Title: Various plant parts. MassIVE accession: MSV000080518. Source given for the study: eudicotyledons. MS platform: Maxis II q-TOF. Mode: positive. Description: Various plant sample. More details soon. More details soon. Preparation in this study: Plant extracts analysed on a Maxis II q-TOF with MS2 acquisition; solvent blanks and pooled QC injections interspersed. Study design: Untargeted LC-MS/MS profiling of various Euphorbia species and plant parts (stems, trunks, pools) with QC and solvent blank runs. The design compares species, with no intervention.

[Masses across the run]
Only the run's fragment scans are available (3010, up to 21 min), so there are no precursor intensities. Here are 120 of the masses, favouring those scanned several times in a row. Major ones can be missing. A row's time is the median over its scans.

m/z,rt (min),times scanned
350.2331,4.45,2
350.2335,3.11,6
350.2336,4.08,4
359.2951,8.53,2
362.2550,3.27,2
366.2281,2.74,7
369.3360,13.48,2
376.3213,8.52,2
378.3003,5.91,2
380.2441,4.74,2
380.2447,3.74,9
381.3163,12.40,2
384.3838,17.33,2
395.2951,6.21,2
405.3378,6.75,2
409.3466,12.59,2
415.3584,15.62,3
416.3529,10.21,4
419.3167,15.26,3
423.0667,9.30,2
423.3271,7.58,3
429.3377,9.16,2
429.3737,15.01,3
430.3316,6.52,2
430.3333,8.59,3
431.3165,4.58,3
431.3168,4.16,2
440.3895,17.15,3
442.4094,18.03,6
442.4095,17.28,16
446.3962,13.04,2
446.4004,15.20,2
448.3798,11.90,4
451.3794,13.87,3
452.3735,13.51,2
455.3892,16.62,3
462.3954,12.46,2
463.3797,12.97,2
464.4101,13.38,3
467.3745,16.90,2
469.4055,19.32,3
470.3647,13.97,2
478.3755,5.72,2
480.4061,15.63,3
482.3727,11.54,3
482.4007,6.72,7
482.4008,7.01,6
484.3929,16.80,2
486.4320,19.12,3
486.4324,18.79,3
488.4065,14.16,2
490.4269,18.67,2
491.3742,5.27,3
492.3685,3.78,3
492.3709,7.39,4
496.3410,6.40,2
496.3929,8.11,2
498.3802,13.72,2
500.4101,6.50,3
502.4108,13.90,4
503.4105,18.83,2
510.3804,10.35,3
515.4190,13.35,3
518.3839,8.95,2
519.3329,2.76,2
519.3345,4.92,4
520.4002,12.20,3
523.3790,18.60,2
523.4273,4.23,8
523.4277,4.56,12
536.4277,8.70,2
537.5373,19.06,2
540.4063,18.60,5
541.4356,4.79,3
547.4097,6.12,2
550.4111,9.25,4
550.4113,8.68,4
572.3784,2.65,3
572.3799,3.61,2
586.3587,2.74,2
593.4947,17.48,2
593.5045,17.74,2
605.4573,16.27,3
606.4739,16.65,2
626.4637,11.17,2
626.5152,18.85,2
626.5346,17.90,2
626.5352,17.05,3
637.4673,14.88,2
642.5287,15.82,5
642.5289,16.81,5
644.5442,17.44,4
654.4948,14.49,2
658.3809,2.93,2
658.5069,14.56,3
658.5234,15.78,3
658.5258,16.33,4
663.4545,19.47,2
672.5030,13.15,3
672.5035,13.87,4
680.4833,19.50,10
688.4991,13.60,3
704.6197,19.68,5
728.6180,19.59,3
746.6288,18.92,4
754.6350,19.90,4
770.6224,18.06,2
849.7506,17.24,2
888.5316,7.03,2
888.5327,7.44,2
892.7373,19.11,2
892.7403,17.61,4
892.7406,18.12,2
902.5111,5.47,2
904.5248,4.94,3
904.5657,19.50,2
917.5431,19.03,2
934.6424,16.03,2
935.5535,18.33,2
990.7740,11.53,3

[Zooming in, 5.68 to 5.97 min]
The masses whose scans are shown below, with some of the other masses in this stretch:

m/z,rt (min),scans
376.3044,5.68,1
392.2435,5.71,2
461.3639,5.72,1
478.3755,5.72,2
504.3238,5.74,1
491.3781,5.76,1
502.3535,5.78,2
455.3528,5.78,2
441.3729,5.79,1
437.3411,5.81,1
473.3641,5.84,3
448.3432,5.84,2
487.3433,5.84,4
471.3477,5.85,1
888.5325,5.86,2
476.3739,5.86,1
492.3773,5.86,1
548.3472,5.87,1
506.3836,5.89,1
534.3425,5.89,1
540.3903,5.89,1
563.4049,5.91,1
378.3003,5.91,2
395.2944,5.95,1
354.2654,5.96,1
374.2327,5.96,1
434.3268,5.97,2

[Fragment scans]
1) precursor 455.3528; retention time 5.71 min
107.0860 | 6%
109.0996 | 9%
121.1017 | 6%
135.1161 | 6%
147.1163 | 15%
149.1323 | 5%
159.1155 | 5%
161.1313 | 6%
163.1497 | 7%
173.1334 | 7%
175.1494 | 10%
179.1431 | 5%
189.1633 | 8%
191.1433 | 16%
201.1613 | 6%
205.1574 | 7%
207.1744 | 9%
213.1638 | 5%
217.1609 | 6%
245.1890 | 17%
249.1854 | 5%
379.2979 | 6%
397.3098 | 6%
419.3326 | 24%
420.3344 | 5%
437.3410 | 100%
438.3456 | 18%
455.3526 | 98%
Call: Composition C30H47O3+; not identified further. Estimated probability 1.00.
Annotated peaks:
- 107.0860 C8H11+
- 173.1334 C13H17+
- 179.1431 C12H19O+
- 189.1633 C14H21+
- 191.1433 C13H19O+
- 207.1744 C14H23O+
- 213.1638 C16H21+
- 245.1890 C17H25O+
- 249.1854 C16H25O2+
- 379.2979 C27H39O+ loss of C3H8O2
- 397.3098 C27H41O2+ loss of C3H6O
- 419.3326 C30H43O+ loss of 2 H2O
- 437.3410 C30H45O2+ loss of H2O
- 455.3526 precursor

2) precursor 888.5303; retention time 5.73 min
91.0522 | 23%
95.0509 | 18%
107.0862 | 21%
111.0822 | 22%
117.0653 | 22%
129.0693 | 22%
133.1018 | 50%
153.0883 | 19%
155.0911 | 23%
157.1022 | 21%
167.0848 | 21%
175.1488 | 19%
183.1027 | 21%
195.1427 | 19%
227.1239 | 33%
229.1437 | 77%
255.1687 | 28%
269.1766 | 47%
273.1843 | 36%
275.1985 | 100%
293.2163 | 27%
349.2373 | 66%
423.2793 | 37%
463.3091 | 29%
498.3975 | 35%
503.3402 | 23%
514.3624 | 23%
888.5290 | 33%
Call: Fragments with one fitting formula: 129.0693 C10H9+, 117.0653 C4H9N2O2+, 107.0862 C8H11+. Formula: undetermined. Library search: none.

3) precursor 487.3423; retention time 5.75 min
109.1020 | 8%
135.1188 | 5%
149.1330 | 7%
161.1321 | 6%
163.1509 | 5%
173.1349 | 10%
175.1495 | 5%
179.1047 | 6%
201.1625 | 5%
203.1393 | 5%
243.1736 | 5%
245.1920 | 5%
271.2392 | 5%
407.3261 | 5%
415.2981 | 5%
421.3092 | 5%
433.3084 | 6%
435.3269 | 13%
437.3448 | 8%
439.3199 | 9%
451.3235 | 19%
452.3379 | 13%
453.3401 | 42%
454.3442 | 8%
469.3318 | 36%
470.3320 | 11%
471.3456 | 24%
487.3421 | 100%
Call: Composition C30H47O5+; not identified further.

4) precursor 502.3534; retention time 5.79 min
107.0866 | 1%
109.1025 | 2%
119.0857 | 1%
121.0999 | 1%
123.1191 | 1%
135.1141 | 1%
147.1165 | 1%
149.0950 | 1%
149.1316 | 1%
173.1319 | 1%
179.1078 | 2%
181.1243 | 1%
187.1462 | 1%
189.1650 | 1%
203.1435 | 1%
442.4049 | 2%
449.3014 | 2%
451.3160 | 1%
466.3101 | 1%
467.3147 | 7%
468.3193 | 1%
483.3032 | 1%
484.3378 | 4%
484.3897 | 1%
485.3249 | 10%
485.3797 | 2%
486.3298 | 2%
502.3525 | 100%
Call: Best ion formula, uncertain: C30H48NO5+. Estimated probability 0.85.
Annotated peaks:
- 119.0857 C9H11+
- 173.1319 C13H17+
- 203.1435 C14H19O+
- 467.3147 C30H43O4+ loss of H2O + NH3
- 485.3249 C30H45O5+ loss of NH3
- 502.3525 precursor

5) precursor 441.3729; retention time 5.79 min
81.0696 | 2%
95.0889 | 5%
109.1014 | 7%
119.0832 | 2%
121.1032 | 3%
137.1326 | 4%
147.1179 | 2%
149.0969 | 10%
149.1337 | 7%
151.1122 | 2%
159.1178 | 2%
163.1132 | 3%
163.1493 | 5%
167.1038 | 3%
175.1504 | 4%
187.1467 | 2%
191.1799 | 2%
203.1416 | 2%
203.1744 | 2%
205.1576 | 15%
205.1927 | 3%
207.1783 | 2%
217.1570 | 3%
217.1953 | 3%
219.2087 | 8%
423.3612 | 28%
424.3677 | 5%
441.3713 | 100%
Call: Composition C30H49O2+; not identified further. Estimated probability 1.00. Class: Prenol lipids.
Annotated peaks:
- 81.0696 C6H9+
- 109.1014 C8H13+
- 137.1326 C10H17+
- 149.0969 C10H13O+
- 151.1122 C10H15O+
- 191.1799 C14H23+
- 205.1576 C14H21O+
- 217.1953 C16H25+
- 423.3612 C30H47O+ loss of H2O
- 424.3677 C30H48O+•
- 441.3713 precursor

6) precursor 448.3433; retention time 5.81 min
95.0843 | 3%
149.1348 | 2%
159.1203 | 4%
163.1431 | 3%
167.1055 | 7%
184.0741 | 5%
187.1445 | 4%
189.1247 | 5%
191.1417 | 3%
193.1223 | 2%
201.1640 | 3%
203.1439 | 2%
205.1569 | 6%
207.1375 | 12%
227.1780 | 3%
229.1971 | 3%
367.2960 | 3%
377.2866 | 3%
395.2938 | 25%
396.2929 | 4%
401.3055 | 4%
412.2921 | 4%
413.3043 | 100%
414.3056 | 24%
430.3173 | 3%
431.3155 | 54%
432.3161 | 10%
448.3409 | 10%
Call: Likely formula C27H42O4 ([M+NH4]+, ion C27H46NO4+). Estimated probability 0.95.
Annotated peaks:
- 207.1375 C13H19O2+
- 395.2938 C27H39O2+ loss of 2 H2O + NH3
- 413.3043 C27H41O3+ loss of H2O + NH3
- 431.3155 C27H43O4+ loss of NH3
- 448.3409 precursor

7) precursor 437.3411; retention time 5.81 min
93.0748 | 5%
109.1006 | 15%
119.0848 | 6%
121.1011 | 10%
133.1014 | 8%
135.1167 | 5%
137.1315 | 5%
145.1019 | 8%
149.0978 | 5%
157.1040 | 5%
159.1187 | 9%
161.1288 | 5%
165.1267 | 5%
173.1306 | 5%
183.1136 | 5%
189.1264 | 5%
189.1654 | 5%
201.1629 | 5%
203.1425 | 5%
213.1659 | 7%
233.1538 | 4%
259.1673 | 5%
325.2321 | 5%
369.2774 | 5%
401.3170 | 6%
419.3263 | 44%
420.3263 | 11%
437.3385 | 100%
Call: Best ion formula, uncertain: C30H45O2+.

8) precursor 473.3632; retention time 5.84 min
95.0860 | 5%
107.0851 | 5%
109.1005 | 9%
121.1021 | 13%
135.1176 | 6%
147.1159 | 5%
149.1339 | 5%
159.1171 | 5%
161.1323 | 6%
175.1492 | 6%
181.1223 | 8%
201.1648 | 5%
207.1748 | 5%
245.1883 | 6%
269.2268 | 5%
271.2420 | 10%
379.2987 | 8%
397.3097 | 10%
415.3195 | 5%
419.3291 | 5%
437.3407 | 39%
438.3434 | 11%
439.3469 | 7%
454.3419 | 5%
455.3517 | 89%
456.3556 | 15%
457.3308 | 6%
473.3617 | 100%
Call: Composition C30H49O4+; not identified further. This scan alone may not settle the call. Estimated probability 0.97.
Annotated peaks:
- 95.0860 C7H11+
- 107.0851 C8H11+
- 109.1005 C8H13+
- 159.1171 C12H15+
- 181.1223 C11H17O2+
- 201.1648 C15H21+
- 207.1748 C14H23O+
- 269.2268 C20H29+
- 271.2420 C20H31+
- 379.2987 C27H39O+
- 397.3097 C27H41O2+ loss of C3H8O2
- 415.3195 C27H43O3+ loss of C3H6O
- 419.3291 C30H43O+ loss of 3 H2O
- 437.3407 C30H45O2+ loss of 2 H2O
- 455.3517 C30H47O3+ loss of H2O
- 457.3308 C29H45O4+ loss of CH4
- 473.3617 precursor

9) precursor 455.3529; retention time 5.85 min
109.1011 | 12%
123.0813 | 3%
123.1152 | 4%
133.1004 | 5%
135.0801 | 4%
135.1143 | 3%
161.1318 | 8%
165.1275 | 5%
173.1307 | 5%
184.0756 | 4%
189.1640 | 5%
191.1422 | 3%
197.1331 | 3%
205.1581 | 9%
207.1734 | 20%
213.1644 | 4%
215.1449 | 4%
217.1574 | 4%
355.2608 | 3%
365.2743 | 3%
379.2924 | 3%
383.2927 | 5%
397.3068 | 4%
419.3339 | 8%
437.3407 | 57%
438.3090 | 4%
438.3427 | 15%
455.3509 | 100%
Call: Composition C30H47O3+; not identified further. Estimated probability 0.99.
Annotated peaks:
- 109.1011 C8H13+
- 123.0813 C8H11O+
- 135.0801 C9H11O+
- 165.1275 C11H17O+
- 189.1640 C14H21+
- 191.1422 C13H19O+
- 197.1331 C15H17+
- 205.1581 C14H21O+
- 207.1734 C14H23O+
- 213.1644 C16H21+
- 383.2927 C26H39O2+ loss of C4H8O
- 437.3407 C30H45O2+ loss of H2O
- 455.3509 precursor

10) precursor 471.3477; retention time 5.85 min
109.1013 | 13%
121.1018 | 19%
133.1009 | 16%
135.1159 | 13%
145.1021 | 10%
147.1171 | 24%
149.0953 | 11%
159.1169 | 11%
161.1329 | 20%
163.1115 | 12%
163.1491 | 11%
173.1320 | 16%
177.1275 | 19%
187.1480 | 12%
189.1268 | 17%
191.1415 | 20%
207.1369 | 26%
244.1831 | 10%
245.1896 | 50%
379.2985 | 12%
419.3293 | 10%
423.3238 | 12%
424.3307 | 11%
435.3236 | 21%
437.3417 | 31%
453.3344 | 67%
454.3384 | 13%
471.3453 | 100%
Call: Composition C30H47O4+; not identified further. Estimated probability 0.99.
Annotated peaks:
- 109.1013 C8H13+
- 145.1021 C11H13+
- 149.0953 C10H13O+
- 159.1169 C12H15+
- 163.1115 C11H15O+
- 173.1320 C13H17+
- 177.1275 C12H17O+
- 187.1480 C14H19+
- 189.1268 C13H17O+
- 207.1369 C13H19O2+
- 244.1831 C17H24O+•
- 245.1896 C17H25O+
- 379.2985 C27H39O+ loss of C3H8O3
- 423.3238 C29H43O2+ loss of CH4O2
- 435.3236 C30H43O2+ loss of 2 H2O
- 453.3344 C30H45O3+ loss of H2O
- 471.3453 precursor

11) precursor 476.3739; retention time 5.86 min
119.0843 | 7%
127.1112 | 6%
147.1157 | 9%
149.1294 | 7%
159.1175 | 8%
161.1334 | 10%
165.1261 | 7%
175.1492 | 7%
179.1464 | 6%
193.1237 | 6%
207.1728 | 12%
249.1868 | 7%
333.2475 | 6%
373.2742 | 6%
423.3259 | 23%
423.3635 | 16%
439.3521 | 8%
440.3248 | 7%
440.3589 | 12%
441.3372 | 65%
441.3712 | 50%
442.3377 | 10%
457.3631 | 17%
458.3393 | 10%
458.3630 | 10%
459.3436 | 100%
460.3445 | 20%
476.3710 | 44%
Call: Best ion formula, uncertain: C29H50NO4+. This ion alone may not settle the call.

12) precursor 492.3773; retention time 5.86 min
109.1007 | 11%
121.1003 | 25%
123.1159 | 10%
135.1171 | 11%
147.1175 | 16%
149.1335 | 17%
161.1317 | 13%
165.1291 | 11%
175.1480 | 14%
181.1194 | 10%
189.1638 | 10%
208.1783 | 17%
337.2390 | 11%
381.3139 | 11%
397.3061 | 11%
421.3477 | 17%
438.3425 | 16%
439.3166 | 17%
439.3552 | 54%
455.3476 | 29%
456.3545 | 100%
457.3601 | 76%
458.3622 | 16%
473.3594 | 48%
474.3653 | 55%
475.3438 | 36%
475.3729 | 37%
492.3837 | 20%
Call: Best ion formula, uncertain: C30H51O5+. What was isolated is the M+1 isotope of that ion.

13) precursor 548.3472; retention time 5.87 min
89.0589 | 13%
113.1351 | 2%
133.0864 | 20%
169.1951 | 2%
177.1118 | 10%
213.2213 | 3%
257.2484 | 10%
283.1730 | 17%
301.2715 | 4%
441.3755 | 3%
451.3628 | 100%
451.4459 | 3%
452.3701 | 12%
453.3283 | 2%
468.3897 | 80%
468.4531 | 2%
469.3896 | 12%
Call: [M+NH4]+ of C24H50O10S; a weak lead is CCCCCCCCCCCCOCCOCCOCCOCCOCCOCCOS(=O)(=O)O or something close to it. Estimated probability 0.64.
Annotated peaks:
- 89.0589 C4H9O2+
- 177.1118 C8H17O4+
- 257.2484 C16H33O2+
- 283.1730 C16H27O2S+
- 451.3628 C24H51O7+ loss of H3NO3S

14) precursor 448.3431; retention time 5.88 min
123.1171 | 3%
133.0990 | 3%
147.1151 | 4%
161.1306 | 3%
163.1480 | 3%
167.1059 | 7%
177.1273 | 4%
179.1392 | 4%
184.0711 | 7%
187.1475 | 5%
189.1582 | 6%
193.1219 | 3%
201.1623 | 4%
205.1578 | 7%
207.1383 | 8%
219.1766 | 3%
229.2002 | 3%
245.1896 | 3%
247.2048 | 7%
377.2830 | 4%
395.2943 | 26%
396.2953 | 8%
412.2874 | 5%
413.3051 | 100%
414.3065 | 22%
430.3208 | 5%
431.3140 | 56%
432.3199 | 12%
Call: Composition C27H46NO4+; not identified further. Estimated probability 0.99.
Annotated peaks:
- 167.1059 C10H15O2+
- 187.1475 C14H19+
- 205.1578 C14H21O+
- 207.1383 C13H19O2+
- 247.2048 C17H27O+
- 377.2830 C27H37O+
- 395.2943 C27H39O2+ loss of 2 H2O + NH3
- 413.3051 C27H41O3+ loss of H2O + NH3
- 431.3140 C27H43O4+ loss of NH3

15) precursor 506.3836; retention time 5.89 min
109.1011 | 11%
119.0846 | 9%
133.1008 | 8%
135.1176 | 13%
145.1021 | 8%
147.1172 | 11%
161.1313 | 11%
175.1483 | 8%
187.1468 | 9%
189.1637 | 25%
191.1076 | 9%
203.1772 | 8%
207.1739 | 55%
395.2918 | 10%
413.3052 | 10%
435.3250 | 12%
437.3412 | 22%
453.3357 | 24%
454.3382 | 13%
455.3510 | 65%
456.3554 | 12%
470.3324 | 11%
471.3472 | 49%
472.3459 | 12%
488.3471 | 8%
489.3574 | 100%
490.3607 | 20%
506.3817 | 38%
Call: Likely formula C30H48O5 ([M+NH4]+, ion C30H52NO5+). Estimated probability 0.95.
Annotated peaks:
- 109.1011 C8H13+
- 119.0846 C9H11+
- 145.1021 C11H13+
- 189.1637 C14H21+
- 191.1076 C12H15O2+
- 207.1739 C14H23O+
- 413.3052 C27H41O3+
- 435.3250 C30H43O2+
- 453.3357 C30H45O3+ loss of 2 H2O + NH3
- 471.3472 C30H47O4+ loss of H2O + NH3
- 489.3574 C30H49O5+ loss of NH3
- 506.3817 precursor

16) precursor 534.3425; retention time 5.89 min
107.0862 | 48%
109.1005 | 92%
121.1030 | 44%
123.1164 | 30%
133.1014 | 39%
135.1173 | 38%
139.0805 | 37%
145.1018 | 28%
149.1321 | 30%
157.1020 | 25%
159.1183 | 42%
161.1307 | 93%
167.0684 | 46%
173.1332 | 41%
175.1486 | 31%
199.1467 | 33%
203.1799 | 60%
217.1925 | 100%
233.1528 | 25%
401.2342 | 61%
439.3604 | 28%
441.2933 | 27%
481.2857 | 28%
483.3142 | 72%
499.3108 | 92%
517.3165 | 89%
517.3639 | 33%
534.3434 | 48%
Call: Best ion formula, uncertain: C30H48NO7+.

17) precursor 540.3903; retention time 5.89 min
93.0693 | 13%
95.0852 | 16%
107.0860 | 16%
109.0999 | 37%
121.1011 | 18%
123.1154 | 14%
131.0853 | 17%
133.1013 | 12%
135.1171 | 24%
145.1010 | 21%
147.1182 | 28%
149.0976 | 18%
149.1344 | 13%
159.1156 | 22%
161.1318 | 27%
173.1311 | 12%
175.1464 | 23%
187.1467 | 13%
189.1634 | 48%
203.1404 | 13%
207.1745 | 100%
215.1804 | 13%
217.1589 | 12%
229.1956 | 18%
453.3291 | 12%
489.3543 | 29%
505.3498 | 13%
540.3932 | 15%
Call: Likely formula C30H50O7 ([M+NH4]+, ion C30H54NO7+). Estimated probability 0.96.
Annotated peaks:
- 93.0693 C7H9+
- 95.0852 C7H11+
- 107.0860 C8H11+
- 131.0853 C10H11+
- 145.1010 C11H13+
- 189.1634 C14H21+
- 207.1745 C14H23O+
- 215.1804 C16H23+
- 217.1589 C15H21O+
- 229.1956 C17H25+
- 505.3498 C30H49O6+ loss of H2O + NH3
- 540.3932 precursor

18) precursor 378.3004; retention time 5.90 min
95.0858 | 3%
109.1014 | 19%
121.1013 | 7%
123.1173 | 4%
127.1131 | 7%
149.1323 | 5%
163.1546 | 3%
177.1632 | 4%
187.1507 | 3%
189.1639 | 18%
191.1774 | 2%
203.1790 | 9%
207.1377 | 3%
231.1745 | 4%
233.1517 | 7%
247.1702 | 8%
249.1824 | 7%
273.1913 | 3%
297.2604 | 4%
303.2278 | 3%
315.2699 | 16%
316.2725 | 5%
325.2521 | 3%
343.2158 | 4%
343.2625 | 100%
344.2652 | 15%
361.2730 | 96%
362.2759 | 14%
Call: Composition C23H40NO3+; not identified further. Estimated probability 1.00.
Annotated peaks:
- 109.1014 C8H13+
- 189.1639 C14H21+
- 203.1790 C15H23+
- 247.1702 C16H23O2+
- 315.2699 C22H35O+ loss of CH5NO2
- 343.2625 C23H35O2+ loss of H2O + NH3
- 361.2730 C23H37O3+ loss of NH3

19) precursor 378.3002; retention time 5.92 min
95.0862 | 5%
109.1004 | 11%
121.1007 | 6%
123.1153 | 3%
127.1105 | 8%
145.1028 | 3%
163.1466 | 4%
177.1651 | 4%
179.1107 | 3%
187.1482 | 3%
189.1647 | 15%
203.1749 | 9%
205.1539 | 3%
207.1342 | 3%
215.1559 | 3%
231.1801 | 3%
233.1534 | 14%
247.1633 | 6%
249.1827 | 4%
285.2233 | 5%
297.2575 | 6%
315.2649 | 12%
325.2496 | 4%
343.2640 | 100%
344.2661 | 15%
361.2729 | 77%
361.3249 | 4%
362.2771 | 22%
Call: Likely formula C23H36O3 ([M+NH4]+, ion C23H40NO3+). Estimated probability 0.83.
Annotated peaks:
- 95.0862 C7H11+
- 109.1004 C8H13+
- 189.1647 C14H21+
- 233.1534 C15H21O2+
- 297.2575 C22H33+
- 343.2640 C23H35O2+ loss of H2O + NH3
- 361.2729 C23H37O3+ loss of NH3

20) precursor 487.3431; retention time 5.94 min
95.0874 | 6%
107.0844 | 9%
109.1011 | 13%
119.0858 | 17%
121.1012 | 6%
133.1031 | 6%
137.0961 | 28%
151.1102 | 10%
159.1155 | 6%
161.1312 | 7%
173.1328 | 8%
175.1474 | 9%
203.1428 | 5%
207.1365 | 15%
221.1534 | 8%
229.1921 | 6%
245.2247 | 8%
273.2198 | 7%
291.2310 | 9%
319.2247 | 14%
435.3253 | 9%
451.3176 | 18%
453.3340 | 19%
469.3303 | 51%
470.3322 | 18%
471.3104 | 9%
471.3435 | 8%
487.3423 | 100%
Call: Composition C30H47O5+; not identified further. Estimated probability 0.97.
Annotated peaks:
- 109.1011 C8H13+
- 119.0858 C9H11+
- 137.0961 C9H13O+
- 173.1328 C13H17+
- 203.1428 C14H19O+
- 221.1534 C14H21O2+
- 273.2198 C19H29O+
- 291.2310 C19H31O2+
- 469.3303 C30H45O4+ loss of H2O
- 471.3104 C29H43O5+ loss of CH4
- 487.3423 precursor

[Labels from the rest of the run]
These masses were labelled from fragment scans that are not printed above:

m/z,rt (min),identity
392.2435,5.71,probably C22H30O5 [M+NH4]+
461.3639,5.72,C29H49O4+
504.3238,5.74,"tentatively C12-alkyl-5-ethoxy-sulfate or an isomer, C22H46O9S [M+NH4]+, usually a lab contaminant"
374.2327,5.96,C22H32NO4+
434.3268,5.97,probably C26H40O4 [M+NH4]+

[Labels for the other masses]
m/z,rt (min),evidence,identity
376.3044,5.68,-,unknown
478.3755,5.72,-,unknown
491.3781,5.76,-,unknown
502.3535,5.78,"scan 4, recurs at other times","tentatively C30H48NO5+ (perhaps background, or a peak's tail)"
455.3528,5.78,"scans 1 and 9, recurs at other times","C30H47O3+ (perhaps background, or a peak's tail)"
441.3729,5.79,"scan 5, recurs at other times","C30H49O2+ (perhaps background, or a peak's tail)"
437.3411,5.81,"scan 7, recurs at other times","tentatively C30H45O2+ (perhaps background, or a peak's tail)"
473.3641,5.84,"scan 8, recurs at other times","probably C30H49O4+ (perhaps background, or a peak's tail)"
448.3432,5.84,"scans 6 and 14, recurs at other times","probably C27H42O4 [M+NH4]+ (perhaps background, or a peak's tail)"
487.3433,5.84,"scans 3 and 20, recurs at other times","probably C30H47O5+ (perhaps background, or a peak's tail)"
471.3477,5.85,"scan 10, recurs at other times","C30H47O4+ (perhaps background, or a peak's tail)"
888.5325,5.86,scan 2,unknown
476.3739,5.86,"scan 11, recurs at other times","tentatively C29H50NO4+ (perhaps background, or a peak's tail)"
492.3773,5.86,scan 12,perhaps an isotope peak of C30H51O5+
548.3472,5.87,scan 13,"tentatively CCCCCCCCCCCCOCCOCCOCCOCCOCCOCCOS(=O)(=O)O or an isomer, C24H50O10S [M+NH4]+, usually a lab contaminant"
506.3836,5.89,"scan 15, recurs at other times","probably C30H48O5 [M+NH4]+ (perhaps background, or a peak's tail)"
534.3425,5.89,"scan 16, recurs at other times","tentatively C30H48NO7+ (perhaps background, or a peak's tail)"
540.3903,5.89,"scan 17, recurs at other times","probably C30H50O7 [M+NH4]+ (perhaps background, or a peak's tail)"
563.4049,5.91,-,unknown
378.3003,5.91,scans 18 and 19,probably C23H36O3 [M+NH4]+
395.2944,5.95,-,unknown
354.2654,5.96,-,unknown